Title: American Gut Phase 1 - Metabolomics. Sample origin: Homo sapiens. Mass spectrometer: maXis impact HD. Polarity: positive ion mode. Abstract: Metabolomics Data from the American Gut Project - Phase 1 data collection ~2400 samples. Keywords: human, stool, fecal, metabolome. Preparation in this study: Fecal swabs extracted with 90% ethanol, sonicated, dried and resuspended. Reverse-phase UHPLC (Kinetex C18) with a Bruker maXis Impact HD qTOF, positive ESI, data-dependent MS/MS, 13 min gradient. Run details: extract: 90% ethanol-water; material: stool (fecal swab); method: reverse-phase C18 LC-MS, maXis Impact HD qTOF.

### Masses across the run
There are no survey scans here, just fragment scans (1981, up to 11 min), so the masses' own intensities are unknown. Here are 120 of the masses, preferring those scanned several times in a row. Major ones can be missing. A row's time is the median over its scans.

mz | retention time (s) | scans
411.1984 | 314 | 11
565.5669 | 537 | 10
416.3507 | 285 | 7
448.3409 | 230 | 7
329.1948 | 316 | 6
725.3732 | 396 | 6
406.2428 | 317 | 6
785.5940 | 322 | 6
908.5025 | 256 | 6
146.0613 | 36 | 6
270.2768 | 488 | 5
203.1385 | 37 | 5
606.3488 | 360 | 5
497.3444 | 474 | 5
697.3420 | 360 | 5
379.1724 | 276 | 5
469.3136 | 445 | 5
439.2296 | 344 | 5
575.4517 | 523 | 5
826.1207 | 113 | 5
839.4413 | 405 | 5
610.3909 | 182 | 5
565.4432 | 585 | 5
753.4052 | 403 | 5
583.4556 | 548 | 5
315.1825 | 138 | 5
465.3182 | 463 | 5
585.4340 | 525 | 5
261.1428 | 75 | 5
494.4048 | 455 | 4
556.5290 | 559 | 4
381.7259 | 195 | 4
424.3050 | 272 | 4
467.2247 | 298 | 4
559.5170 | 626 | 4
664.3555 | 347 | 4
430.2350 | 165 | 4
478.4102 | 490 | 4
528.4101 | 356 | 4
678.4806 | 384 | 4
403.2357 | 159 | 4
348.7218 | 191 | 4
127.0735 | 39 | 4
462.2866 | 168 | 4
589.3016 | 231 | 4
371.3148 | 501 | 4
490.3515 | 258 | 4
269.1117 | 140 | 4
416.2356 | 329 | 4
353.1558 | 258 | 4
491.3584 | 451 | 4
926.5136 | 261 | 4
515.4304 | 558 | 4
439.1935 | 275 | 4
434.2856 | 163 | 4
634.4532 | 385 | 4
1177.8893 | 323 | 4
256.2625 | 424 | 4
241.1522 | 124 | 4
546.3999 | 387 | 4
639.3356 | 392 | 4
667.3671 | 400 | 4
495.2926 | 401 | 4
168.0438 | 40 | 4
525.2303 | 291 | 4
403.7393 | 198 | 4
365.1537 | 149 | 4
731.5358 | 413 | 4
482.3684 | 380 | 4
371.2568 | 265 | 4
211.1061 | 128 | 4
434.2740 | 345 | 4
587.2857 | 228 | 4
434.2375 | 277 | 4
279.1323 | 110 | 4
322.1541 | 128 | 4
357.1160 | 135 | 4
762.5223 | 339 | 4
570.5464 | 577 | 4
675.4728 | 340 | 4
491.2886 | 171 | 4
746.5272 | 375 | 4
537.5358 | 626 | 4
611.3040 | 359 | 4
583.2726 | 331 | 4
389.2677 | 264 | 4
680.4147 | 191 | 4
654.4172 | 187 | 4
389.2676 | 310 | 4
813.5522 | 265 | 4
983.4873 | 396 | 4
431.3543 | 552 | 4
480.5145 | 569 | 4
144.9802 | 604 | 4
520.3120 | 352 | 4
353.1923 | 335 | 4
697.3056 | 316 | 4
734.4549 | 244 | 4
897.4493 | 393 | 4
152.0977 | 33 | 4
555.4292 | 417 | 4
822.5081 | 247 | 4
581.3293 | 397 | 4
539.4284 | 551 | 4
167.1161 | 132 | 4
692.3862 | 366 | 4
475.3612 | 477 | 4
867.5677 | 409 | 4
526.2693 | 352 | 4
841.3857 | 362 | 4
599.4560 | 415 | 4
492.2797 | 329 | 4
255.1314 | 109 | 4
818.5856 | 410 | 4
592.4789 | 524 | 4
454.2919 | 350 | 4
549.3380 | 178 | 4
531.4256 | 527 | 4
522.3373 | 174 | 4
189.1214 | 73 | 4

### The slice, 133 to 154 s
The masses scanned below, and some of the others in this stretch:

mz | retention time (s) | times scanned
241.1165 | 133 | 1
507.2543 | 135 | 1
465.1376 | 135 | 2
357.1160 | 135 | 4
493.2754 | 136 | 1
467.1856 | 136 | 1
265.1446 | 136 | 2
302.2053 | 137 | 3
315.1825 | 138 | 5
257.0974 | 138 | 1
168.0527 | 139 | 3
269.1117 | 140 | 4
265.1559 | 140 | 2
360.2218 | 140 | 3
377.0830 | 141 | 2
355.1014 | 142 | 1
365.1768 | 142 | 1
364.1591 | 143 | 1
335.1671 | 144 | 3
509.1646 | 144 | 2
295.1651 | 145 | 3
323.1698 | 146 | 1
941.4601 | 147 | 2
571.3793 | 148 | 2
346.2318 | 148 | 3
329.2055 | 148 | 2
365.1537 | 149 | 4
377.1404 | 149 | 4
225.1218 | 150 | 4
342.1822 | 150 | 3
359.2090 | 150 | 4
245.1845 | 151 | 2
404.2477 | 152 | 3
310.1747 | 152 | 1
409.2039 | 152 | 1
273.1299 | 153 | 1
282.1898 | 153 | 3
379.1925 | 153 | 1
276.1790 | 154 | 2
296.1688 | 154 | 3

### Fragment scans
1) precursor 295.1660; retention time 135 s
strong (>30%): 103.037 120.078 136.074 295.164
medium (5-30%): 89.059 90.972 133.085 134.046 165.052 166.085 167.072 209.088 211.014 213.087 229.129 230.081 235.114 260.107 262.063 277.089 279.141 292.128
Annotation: Likely formula C15H22N2O4 ([M+H]+, ion C15H23N2O4+). A better scan would help confirm this.
Assigned peaks: 295.164 C15H23N2O4+ (precursor); 209.088 C10H13N2O3+ loss of C5H10O; 166.085 C9H12NO2+; 165.052 C9H9O3+; 136.074 C8H10NO+; 120.078 C8H10N+; 103.037 C4H7O3+
Ranked candidates for C15H22N2O4 [M+H]+: H-Tyr-Ile-OH, CCC(C)C(NC(=O)C(N)Cc1ccc(O)cc1)C(=O)O: 4%; H-Tyr-Leu-OH, CC(C)CC(NC(=O)C(N)Cc1ccc(O)cc1)C(=O)O: 3%; H-Leu-Tyr-OH, CC(C)CC(N)C(=O)NC(Cc1ccc(O)cc1)C(=O)O: 3%; other: 90%

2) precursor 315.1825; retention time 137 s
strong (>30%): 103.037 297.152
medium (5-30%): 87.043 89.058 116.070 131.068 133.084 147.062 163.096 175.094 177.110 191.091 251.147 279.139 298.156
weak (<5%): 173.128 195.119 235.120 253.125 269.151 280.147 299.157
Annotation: Reads as magnesium adduct ion (MgC15H31O3S+).

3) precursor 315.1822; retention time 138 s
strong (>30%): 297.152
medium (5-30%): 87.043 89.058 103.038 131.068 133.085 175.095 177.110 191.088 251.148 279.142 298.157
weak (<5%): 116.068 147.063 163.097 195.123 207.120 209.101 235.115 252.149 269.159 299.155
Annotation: Reads as magnesium adduct ion (MgC15H31O3S+).

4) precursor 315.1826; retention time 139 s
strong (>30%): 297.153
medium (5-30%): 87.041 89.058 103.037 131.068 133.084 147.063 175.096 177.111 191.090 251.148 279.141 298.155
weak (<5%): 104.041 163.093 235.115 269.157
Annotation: Reads as magnesium adduct ion (MgC15H31O3S+).

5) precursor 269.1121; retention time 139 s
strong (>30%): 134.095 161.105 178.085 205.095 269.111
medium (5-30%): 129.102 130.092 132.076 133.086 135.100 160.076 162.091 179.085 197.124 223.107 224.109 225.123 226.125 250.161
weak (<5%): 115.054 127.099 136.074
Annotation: Likely formula C12H16N2O5 ([M+H]+, ion C12H17N2O5+).
Assigned peaks: 269.111 C12H17N2O5+ (precursor); 225.123 C11H17N2O3+ loss of CO2; 223.107 C11H15N2O3+ loss of CH2O2; 205.095 C11H13N2O2+ loss of CH2O2 + H2O; 178.085 C10H12NO2+ loss of C2H5NO3; 162.091 C10H12NO+; 161.105 C10H13N2+; 136.074 C8H10NO+; 134.095 C9H12N+; 133.086 C6H13O3+; 129.102 C6H13N2O+; 115.054 C9H7+
Ranked candidates for C12H16N2O5 [M+H]+: NC(CCCCn1c(C=O)ccc1C(=O)O)C(=O)O (in silico): 18%; other: 82%

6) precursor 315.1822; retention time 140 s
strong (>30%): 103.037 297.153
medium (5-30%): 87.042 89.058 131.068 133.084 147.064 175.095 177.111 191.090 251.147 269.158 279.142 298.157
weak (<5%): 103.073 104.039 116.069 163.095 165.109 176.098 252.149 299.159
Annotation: Reads as magnesium adduct ion (MgC15H31O3S+).

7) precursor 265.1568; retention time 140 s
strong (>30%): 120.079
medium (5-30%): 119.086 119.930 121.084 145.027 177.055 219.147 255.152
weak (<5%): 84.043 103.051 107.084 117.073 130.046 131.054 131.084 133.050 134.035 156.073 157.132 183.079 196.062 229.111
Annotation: Likely Phenylalanylvaline, CC(C)C(NC(=O)C(N)Cc1ccccc1)C(=O)O or a close isomer (C14H20N2O3, [M+H]+).
Assigned peaks: 219.147 C13H19N2O+ loss of CH2O2; 145.027 C9H5O2+; 120.079 C8H10N+; 119.086 C9H11+; 84.043 C4H6NO+
Ranked candidates for C14H20N2O3 [M+H]+: Phenylalanylvaline, CC(C)C(NC(=O)C(N)Cc1ccccc1)C(=O)O: 47%; other: 53%

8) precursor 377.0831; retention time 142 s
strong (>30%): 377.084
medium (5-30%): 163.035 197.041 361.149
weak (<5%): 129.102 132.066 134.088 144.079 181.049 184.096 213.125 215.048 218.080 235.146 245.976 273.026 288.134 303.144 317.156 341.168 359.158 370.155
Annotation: Best ion formula, uncertain: C16H18NaO9+.

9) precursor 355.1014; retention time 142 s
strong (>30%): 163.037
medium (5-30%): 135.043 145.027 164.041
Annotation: [M+H]+ of C16H18O9, probably Chlorogenic Acid, O=C(C=Cc1ccc(O)c(O)c1)OC1CC(O)(C(=O)O)CC(O)C1O. Class: Cinnamic acids and derivatives.
Assigned peaks: 163.037 C9H7O3+ caffeoyl acylium; 145.027 C9H5O2+; 135.043 C8H7O2+ (*C=Cc1ccc(O)c(O)c1)
Ranked candidates for C16H18O9 [M+H]+: Chlorogenic Acid, O=C(C=Cc1ccc(O)c(O)c1)OC1CC(O)(C(=O)O)CC(O)C1O: 87%; Cryptochlorogenic acid, O=C(C=Cc1ccc(O)c(O)c1)OC1C(O)CC(O)(C(=O)O)CC1O: 4%; other: 9%

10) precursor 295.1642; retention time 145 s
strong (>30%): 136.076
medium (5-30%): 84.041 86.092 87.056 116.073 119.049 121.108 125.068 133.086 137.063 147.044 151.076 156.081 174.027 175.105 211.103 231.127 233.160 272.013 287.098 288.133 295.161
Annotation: Tentatively H-Tyr-Ile-OH, CCC(C)C(NC(=O)C(N)Cc1ccc(O)cc1)C(=O)O or a related isomer (C15H22N2O4, [M+H]+).
Assigned peaks: 295.161 C15H23N2O4+ (precursor); 175.105 C7H15N2O3+; 156.081 C11H10N+; 151.076 C9H11O2+; 147.044 C9H7O2+; 136.076 C8H10NO+; 125.068 C6H9N2O+; 119.049 C8H7O+; 87.056 C3H7N2O+

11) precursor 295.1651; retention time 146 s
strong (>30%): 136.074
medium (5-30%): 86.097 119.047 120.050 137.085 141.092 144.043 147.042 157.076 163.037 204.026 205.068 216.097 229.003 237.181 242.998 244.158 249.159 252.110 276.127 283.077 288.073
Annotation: Likely formula C15H22N2O4 ([M+H]+, ion C15H23N2O4+).
Assigned peaks: 249.159 C14H21N2O2+ loss of CH2O2; 163.037 C9H7O3+; 157.076 C10H9N2+; 147.042 C9H7O2+; 144.043 C9H6NO+; 136.074 C8H10NO+; 119.047 C8H7O+; 86.097 C5H12N+
Ranked candidates for C15H22N2O4 [M+H]+: H-Tyr-Leu-OH, CC(C)CC(NC(=O)C(N)Cc1ccc(O)cc1)C(=O)O: 7%; H-Tyr-Ile-OH, CCC(C)C(NC(=O)C(N)Cc1ccc(O)cc1)C(=O)O: 3%; other: 90%

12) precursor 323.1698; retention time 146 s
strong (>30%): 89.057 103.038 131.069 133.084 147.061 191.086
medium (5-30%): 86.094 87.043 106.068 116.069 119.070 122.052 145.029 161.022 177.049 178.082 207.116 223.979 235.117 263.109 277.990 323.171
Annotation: Best ion formula, uncertain: C14H27O8+. A better scan would help confirm this.
Assigned peaks: 263.109 C11H19O7+ loss of C3H8O; 235.117 C10H19O6+ loss of C4H8O2; 161.022 C9H5O3+; 133.084 C6H13O3+; 131.069 C6H11O3+; 119.070 C5H11O3+; 103.038 C4H7O3+; 89.057 C4H9O2+; 87.043 C4H7O2+

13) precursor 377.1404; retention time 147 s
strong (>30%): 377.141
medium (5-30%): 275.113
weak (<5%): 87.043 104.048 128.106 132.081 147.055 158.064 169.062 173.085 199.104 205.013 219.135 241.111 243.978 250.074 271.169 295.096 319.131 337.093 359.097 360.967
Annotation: [M+H]+ of C17H20N4O6; best candidate, uncertain: Riboflavin, Cc1cc2nc3c(=O)[nH]c(=O)nc-3n(CC(O)C(O)C(O)CO)c2cc1C. Class: Pteridines and derivatives. A better scan would help confirm this.
Assigned peaks: 377.141 C17H21N4O6+ (precursor); 275.113 C13H15N4O3+; 219.135 C14H19O2+; 169.062 C12H9O+; 147.055 C8H7N2O+; 132.081 C9H10N+; 128.106 C7H14NO+; 104.048 C7H6N+; 87.043 C4H7O2+
Ranked candidates for C17H20N4O6 [M+H]+: Riboflavin, Cc1cc2nc3c(=O)[nH]c(=O)nc-3n(CC(O)C(O)C(O)CO)c2cc1C: 53%; Cc1ccc2c(nc3c(=O)[nH]c(=O)nc-3n2CC(O)C(O)C(O)CO)c1C: 7%; Cc1cc2nc3[nH]c(=O)n(CC(O)C(O)C(O)CO)c(=O)c3nc2cc1C: 3%; other: 37%

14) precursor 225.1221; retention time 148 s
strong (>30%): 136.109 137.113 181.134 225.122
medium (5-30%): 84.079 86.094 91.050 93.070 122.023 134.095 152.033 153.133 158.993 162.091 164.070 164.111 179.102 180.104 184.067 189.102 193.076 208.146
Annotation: Likely formula C11H16N2O3 ([M+H]+, ion C11H17N2O3+). A better scan would help confirm this.
Assigned peaks: 225.122 C11H17N2O3+ (precursor); 189.102 C11H13N2O+ loss of 2 H2O; 181.134 C10H17N2O+ loss of CO2; 164.070 C9H10NO2+ loss of C2H7NO; 162.091 C10H12NO+ loss of CH5NO2; 152.033 C7H6NO3+ loss of C4H11N; 136.109 C9H14N+ loss of C2H3NO3; 134.095 C9H12N+ loss of C2H5NO3; 122.023 C6H4NO2+; 93.070 C7H9+; 91.050 C2H7N2O2+; 86.094 C5H12N+; 84.079 C5H10N+
Ranked candidates for C11H16N2O3 [M+H]+: NCCCCCn1c(C=O)ccc1C(=O)O (in silico): 11%; other: 89%

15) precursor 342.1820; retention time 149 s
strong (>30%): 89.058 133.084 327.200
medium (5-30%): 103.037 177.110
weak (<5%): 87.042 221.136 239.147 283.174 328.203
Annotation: Reads as magnesium adduct ion (MgC18H28N3S+).

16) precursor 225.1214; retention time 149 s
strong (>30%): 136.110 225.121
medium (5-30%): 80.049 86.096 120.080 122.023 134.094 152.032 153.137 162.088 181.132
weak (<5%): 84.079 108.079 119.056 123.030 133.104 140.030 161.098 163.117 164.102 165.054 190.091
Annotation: Likely formula C11H16N2O3 ([M+H]+, ion C11H17N2O3+).
Assigned peaks: 225.121 C11H17N2O3+ (precursor); 181.132 C10H17N2O+ loss of CO2; 165.054 C9H9O3+ loss of C2H8N2; 153.137 C9H17N2+ loss of C2O3; 152.032 C7H6NO3+ loss of C4H11N; 136.110 C9H14N+ loss of C2H3NO3; 134.094 C9H12N+ loss of C2H5NO3; 122.023 C6H4NO2+; 120.080 C8H10N+; 108.079 C7H10N+; 86.096 C5H12N+; 84.079 C5H10N+; 80.049 C5H6N+
Ranked candidates for C11H16N2O3 [M+H]+: NCCCCCn1c(C=O)ccc1C(=O)O (in silico): 12%; other: 88%

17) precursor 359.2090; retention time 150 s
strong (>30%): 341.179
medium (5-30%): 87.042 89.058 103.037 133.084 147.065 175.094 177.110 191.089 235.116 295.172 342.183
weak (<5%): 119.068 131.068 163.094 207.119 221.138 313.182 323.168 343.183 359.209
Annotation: Reads as magnesium adduct ion (MgC17H35O4S+).

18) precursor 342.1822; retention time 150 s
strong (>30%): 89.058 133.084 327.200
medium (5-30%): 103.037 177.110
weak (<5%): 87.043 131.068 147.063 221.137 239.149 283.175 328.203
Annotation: Reads as magnesium adduct ion (MgC18H28N3S+).

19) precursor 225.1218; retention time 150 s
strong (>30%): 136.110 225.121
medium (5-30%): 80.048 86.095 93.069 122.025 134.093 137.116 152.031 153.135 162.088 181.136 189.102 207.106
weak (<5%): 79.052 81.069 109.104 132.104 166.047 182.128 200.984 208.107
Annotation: Likely formula C11H16N2O3 ([M+H]+, ion C11H17N2O3+). A better scan would help confirm this.
Assigned peaks: 225.121 C11H17N2O3+ (precursor); 189.102 C11H13N2O+ loss of 2 H2O; 166.047 C8H8NO3+ loss of C3H9N; 153.135 C9H17N2+ loss of C2O3; 152.031 C7H6NO3+ loss of C4H11N; 136.110 C9H14N+ loss of C2H3NO3; 134.093 C9H12N+ loss of C2H5NO3; 93.069 C7H9+; 86.095 C5H12N+; 81.069 C6H9+; 80.048 C5H6N+; 79.052 C6H7+
Ranked candidates for C11H16N2O3 [M+H]+: NCCCCCn1c(C=O)ccc1C(=O)O (in silico): 11%; other: 89%

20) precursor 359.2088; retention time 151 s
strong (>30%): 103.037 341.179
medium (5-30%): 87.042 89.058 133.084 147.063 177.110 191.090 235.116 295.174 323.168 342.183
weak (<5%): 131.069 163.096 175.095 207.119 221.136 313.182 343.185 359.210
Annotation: Reads as magnesium adduct ion (MgC17H35O4S+).

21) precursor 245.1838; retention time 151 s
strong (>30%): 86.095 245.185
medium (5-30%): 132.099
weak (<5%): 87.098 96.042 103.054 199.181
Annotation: Likely H-Ile-Leu-OH, CCC(C)C(N)C(=O)NC(CC(C)C)C(=O)O or a close isomer (C12H24N2O3, [M+H]+).
Assigned peaks: 245.185 C12H25N2O3+ (precursor); 132.099 C6H14NO2+; 86.095 C5H12N+

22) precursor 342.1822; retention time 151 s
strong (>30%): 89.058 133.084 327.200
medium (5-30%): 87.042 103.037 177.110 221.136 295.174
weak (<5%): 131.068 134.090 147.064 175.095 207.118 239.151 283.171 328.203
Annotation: Reads as magnesium adduct ion (MgC18H28N3S+).

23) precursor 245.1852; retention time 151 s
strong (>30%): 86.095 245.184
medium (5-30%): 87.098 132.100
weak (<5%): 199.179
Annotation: Likely formula C12H24N2O3 ([M+H]+, ion C12H25N2O3+).
Assigned peaks: 245.184 C12H25N2O3+ (precursor); 199.179 C11H23N2O+ loss of CH2O2; 132.100 C6H14NO2+; 86.095 C5H12N+
Ranked candidates for C12H24N2O3 [M+H]+: Isoleucylisoleucine, CCC(C)C(N)C(=O)NC(C(=O)O)C(C)CC: 6%; Leucylleucine, CC(C)CC(N)C(=O)NC(CC(C)C)C(=O)O: 5%; H-Leu-Ile-OH, CCC(C)C(NC(=O)C(N)CC(C)C)C(=O)O: 5%; H-Ile-Leu-OH, CCC(C)C(N)C(=O)NC(CC(C)C)C(=O)O: 4%; other: 80%

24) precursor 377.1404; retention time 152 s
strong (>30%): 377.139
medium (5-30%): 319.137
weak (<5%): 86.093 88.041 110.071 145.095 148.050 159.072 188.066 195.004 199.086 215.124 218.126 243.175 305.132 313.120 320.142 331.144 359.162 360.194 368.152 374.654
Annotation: [M+H]+ of C17H20N4O6; best candidate, uncertain: Riboflavin, Cc1cc2nc3c(=O)[nH]c(=O)nc-3n(CC(O)C(O)C(O)CO)c2cc1C. A better scan would help confirm this.
Assigned peaks: 377.139 C17H21N4O6+ (precursor); 319.137 C15H19N4O4+ loss of C2H2O2; 218.126 C12H16N3O+; 199.086 C12H11N2O+; 188.066 C6H10N3O4+; 148.050 C7H6N3O+; 145.095 C6H13N2O2+; 110.071 C5H8N3+
Ranked candidates for C17H20N4O6 [M+H]+: Riboflavin, Cc1cc2nc3c(=O)[nH]c(=O)nc-3n(CC(O)C(O)C(O)CO)c2cc1C: 57%; Cc1cc2nc(-c3nnco3)c(=O)n(CC(O)C(O)C(O)CO)c2cc1C: 8%; Cc1cc2nc3[nH]c(=O)n(CC(O)C(O)C(O)CO)c(=O)c3nc2cc1C: 6%; Cc1cccc2c1nc1c(=O)n(C)c(=O)nc-1n2CC(O)C(O)C(O)CO: 5%; other: 24%

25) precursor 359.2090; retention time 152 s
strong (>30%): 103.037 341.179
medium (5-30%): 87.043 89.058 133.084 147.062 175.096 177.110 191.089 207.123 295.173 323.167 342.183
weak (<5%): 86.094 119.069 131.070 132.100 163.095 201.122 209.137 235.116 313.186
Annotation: Reads as magnesium adduct ion (MgC17H35O4S+).

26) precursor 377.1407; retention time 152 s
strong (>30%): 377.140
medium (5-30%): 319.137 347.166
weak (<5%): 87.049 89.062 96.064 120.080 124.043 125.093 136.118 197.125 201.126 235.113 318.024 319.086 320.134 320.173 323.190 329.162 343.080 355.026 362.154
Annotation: Ion formula C17H21N4O6+; adduct and structure open. A better scan would help confirm this.

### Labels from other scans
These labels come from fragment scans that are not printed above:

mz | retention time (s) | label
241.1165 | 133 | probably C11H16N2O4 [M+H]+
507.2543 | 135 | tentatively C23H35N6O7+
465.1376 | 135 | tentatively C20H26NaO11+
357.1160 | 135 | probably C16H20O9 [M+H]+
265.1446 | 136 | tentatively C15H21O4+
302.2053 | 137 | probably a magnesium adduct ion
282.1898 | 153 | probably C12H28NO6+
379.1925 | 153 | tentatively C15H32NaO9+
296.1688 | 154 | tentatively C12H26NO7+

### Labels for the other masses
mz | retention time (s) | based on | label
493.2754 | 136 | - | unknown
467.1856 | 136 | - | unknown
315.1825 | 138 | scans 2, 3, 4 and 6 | probably a magnesium adduct ion, in a PEG-type series, so probably a contaminant
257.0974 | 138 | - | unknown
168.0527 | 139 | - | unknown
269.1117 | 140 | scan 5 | probably C12H16N2O5 [M+H]+
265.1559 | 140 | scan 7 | likely Phenylalanylvaline or an isomer, C14H20N2O3 [M+H]+
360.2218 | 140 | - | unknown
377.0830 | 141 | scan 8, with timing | probably [M+Na]+ of the molecule that gives 355.1014 (likely Chlorogenic Acid)
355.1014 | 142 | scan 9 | likely Chlorogenic Acid, C16H18O9 [M+H]+
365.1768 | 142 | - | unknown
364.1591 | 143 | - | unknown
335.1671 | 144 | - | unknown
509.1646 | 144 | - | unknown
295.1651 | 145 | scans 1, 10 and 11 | tentatively H-Tyr-Ile-OH or an isomer, C15H22N2O4 [M+H]+
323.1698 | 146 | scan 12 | tentatively C14H27O8+
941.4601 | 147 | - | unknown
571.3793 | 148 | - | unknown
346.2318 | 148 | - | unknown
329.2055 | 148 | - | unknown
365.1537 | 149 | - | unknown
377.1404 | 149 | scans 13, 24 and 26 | tentatively Riboflavin, C17H20N4O6 [M+H]+
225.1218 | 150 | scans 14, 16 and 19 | probably C11H16N2O3 [M+H]+
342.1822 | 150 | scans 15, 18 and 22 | probably a magnesium adduct ion, in a PEG-type series, so probably a contaminant
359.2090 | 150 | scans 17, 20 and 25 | probably a magnesium adduct ion, in a PEG-type series, so probably a contaminant
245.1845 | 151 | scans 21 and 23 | likely H-Ile-Leu-OH or an isomer, C12H24N2O3 [M+H]+
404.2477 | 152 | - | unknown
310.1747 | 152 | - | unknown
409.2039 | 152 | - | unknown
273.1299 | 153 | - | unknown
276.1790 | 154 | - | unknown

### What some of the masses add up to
- At 142 s, 2 masses probably come from one molecule, likely Chlorogenic Acid (C16H18O9): 355.1014 [M+H]+ and 377.0830 [M+Na]+.